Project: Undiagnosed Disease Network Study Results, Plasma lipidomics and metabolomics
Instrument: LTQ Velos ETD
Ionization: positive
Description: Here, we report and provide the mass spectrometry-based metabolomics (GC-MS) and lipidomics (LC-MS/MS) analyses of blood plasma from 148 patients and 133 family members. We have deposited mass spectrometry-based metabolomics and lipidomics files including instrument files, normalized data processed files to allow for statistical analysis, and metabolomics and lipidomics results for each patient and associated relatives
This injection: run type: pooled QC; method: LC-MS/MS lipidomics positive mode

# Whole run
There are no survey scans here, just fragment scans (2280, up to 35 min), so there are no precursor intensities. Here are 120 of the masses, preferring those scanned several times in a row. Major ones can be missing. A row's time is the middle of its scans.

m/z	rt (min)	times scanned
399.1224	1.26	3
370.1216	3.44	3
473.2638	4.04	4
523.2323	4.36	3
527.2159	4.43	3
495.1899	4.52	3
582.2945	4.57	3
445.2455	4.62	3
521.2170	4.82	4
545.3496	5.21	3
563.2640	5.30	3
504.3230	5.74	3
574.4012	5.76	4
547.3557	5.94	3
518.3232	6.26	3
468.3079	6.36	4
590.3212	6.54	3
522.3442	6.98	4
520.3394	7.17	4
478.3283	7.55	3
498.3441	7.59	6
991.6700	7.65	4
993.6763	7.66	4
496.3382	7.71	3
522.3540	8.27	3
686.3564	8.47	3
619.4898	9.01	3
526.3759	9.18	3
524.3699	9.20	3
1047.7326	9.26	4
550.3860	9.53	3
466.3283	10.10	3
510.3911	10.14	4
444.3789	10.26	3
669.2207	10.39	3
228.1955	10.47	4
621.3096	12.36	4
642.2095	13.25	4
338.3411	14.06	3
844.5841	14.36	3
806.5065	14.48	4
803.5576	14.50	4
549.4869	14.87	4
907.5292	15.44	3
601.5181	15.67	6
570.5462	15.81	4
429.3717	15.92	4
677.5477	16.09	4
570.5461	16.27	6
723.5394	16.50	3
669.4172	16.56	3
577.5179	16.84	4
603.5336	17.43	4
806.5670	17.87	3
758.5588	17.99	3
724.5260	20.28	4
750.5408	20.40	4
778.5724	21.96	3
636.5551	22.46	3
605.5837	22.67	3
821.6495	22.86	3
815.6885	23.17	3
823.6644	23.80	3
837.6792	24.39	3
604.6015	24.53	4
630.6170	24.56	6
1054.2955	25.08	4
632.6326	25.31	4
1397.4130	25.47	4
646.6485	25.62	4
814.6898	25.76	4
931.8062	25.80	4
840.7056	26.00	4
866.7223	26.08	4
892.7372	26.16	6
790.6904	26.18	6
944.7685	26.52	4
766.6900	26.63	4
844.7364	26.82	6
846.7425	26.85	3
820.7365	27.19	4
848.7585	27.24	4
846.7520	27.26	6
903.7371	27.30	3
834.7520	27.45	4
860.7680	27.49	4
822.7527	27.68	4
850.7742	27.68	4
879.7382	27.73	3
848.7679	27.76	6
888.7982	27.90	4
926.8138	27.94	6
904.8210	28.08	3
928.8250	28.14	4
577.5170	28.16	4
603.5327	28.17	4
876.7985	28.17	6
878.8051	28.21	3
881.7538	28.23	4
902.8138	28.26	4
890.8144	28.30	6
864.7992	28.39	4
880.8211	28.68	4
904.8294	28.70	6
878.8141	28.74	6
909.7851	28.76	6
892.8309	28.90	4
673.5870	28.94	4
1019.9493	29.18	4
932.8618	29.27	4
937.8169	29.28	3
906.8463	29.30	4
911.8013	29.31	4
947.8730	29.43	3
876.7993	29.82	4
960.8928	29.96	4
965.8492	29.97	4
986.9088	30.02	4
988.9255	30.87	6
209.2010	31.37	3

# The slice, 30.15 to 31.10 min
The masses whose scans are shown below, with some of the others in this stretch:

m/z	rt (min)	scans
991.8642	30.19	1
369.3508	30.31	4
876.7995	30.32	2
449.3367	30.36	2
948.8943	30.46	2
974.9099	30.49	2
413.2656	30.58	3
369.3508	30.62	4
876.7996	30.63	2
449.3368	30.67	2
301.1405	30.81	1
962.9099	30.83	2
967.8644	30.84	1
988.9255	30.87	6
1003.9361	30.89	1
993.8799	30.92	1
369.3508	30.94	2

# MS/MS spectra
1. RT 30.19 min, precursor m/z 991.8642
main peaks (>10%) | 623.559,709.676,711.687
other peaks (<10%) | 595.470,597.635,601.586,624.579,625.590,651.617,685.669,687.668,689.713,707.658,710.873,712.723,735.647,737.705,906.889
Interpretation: Ion formula probably C65H115O6+. A better scan would help confirm this. Confidence 0.73.
Assigned peaks: 623.559 C39H75O5+; 625.590 C43H77O2+; 711.687 C45H91O5+; 735.647 C46H87O6+

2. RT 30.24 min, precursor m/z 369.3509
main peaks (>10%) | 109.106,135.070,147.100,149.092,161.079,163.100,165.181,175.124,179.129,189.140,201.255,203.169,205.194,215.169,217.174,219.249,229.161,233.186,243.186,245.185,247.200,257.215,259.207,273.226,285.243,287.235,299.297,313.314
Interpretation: The ion is C27H45+. A better scan would help confirm this. Some main peaks are unassigned, so the spectrum may be mixed.

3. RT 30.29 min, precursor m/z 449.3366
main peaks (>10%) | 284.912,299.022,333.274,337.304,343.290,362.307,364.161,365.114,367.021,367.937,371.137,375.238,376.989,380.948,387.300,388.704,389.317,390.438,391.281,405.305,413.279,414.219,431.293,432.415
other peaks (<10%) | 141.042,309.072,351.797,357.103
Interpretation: Ion formula probably C26H45N2O4+. A better scan would help confirm this. Some main peaks are unassigned, so the spectrum may be mixed.

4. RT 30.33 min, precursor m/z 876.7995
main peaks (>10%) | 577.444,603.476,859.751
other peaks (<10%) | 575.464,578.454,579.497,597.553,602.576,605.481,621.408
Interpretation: The ion is C55H106NO6+. A better scan would help confirm this. Some main peaks are unassigned, so the spectrum may be mixed.

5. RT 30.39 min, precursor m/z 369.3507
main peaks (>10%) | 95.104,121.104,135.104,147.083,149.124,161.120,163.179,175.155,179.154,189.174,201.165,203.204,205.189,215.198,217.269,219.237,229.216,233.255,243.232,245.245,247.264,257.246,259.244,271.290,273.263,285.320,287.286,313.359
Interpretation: Ion formula probably C27H45+. A better scan would help confirm this. Some main peaks are unassigned, so the spectrum may be mixed.

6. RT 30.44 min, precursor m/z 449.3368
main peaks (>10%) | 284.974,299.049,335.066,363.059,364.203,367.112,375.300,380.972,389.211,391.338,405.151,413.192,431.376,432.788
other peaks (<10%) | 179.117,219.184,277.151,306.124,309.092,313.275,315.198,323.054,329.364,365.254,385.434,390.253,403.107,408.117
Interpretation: Ion formula probably C26H45N2O4+. A better scan would help confirm this. Some main peaks are unassigned, so the spectrum may be mixed.

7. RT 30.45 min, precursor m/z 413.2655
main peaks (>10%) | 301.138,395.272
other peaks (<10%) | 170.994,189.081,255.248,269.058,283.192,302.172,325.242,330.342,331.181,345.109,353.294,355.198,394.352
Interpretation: Ion formula probably C24H38NaO4+.

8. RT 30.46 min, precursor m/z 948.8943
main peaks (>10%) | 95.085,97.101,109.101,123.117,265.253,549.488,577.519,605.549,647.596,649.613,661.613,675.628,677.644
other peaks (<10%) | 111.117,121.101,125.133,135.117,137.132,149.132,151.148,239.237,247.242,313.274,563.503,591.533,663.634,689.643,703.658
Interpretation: Level 3: TG 57:1 | C60H114O6 | [M+NH4]+.
Assigned peaks: 95.085 C7H11+; 97.101 C7H13+; 109.101 C8H13+; 111.117 C8H15+; 121.101 C9H13+; 123.117 C9H15+; 135.117 C10H15+; 137.132 C10H17+; 149.132 C11H17+; 239.237 C16H31O+; 247.242 C18H31+; 265.253 C18H33O+; 549.488 C35H65O4+; 563.503 C36H67O4+; 577.519 C37H69O4+; 591.533 C38H71O4+; 605.549 C39H73O4+; 647.596 C42H79O4+; 649.613 C42H81O4+; 661.613 C43H81O4+; 675.628 C44H83O4+; 677.644 C44H85O4+; 689.643 C45H85O4+; 703.658 C46H87O4+

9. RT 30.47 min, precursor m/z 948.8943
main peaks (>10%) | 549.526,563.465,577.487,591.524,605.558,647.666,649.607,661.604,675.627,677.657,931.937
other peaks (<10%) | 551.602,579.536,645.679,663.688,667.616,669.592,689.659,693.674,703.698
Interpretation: Ion formula probably C60H118NO6+.

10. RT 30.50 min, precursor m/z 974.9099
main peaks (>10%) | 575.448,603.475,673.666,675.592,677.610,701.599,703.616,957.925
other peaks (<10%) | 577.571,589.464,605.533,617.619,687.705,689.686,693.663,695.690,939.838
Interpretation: Ion formula probably C62H120NO6+.

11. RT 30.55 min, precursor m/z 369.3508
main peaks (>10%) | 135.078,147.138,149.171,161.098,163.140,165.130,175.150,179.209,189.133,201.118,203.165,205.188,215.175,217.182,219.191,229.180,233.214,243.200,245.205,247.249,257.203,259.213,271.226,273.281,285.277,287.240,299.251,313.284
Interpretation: Ion formula probably C27H45+. A better scan would help confirm this. Some main peaks are unassigned, so the spectrum may be mixed.

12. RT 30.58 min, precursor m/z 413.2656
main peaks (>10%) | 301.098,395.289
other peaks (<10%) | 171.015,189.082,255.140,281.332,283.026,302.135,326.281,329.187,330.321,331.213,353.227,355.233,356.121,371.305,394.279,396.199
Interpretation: The ion is C24H38NaO4+. This ion alone may not settle the call. Some main peaks are unassigned, so the spectrum may be mixed.

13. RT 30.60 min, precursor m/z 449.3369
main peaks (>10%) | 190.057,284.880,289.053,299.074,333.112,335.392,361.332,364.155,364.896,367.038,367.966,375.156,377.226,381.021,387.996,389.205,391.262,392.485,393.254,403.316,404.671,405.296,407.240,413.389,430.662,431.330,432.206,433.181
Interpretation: Ion formula probably C26H45N2O4+. A better scan would help confirm this. Some main peaks are unassigned, so the spectrum may be mixed.

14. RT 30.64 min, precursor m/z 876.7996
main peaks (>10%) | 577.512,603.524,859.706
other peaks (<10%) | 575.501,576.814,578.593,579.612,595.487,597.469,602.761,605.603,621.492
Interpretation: The ion is C55H106NO6+.

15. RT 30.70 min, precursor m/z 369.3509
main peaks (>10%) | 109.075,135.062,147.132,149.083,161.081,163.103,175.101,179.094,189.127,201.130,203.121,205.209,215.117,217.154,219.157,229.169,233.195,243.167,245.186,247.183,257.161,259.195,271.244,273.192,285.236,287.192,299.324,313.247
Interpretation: The ion is C27H45+. A better scan would help confirm this. Some main peaks are unassigned, so the spectrum may be mixed.

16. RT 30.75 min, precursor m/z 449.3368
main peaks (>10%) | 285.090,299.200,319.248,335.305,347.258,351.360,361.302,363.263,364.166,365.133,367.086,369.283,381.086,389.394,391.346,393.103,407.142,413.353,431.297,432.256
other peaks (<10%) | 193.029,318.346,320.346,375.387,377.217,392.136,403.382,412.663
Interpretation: Ion formula probably C26H45N2O4+. A better scan would help confirm this. Some main peaks are unassigned, so the spectrum may be mixed.

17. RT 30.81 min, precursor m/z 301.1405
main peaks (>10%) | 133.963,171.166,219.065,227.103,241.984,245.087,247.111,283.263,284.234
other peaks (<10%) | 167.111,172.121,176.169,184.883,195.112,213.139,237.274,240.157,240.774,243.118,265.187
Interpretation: Ion formula probably C16H22NaO4+. Some main peaks are unassigned, so the spectrum may be mixed.

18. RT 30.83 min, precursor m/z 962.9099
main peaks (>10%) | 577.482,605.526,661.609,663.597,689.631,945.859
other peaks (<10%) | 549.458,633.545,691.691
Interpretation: The ion is C61H120NO6+. A better scan would help confirm this.

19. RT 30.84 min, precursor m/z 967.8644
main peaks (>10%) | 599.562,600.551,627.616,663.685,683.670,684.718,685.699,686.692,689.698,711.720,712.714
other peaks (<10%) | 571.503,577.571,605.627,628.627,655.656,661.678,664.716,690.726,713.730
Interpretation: Ion formula probably C63H115O6+.
Assigned peaks: 577.571 C42H73+; 599.562 C37H75O5+; 683.670 C47H87O2+; 689.698 C50H89+; 711.720 C46H95O4+

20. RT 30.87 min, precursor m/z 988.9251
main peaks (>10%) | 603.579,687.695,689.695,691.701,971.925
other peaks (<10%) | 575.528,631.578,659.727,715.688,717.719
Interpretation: Ion formula probably C63H122NO6+.

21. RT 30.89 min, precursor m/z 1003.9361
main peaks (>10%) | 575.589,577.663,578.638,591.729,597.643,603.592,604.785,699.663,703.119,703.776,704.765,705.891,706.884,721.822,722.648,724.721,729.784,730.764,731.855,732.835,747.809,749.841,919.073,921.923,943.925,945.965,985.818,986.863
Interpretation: Ion formula probably C63H123N2O6+. This ion alone may not settle the call.

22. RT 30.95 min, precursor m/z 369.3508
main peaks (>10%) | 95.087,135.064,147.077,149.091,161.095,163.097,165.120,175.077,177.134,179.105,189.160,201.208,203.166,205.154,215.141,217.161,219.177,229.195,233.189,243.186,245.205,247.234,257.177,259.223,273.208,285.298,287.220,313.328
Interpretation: The ion is C27H45+. A better scan would help confirm this. Some main peaks are unassigned, so the spectrum may be mixed.

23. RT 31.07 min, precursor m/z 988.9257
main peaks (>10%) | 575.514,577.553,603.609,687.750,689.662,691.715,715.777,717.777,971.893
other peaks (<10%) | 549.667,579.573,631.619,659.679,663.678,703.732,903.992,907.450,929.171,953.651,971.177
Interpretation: Ion formula probably C63H122NO6+.

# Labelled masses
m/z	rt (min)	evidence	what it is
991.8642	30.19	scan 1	tentatively C65H115O6+
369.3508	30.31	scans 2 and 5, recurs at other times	probably C27H45+ (the spectrum may be mixed) (perhaps background, or a peak's tail)
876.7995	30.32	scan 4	probably C55H106NO6+ (the spectrum may be mixed)
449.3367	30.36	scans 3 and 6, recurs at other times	tentatively C26H45N2O4+ (the spectrum may be mixed) (perhaps background, or a peak's tail)
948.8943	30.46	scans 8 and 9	TG 57:1, C60H114O6 [M+NH4]+
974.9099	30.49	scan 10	tentatively C62H120NO6+
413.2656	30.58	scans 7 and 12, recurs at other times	tentatively C24H38NaO4+ (perhaps background, or a peak's tail)
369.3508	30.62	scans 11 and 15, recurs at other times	tentatively C27H45+ (the spectrum may be mixed) (perhaps background, or a peak's tail)
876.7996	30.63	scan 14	probably C55H106NO6+
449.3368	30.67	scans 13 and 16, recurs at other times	tentatively C26H45N2O4+ (the spectrum may be mixed) (perhaps background, or a peak's tail)
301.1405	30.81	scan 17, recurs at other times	tentatively C16H22NaO4+ (the spectrum may be mixed) (perhaps background, or a peak's tail)
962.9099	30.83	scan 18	probably C61H120NO6+
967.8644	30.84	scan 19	tentatively C63H115O6+
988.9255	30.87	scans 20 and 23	tentatively C63H122NO6+
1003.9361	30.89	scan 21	tentatively C63H123N2O6+
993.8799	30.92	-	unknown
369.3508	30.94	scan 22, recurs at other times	probably C27H45+ (the spectrum may be mixed) (perhaps background, or a peak's tail)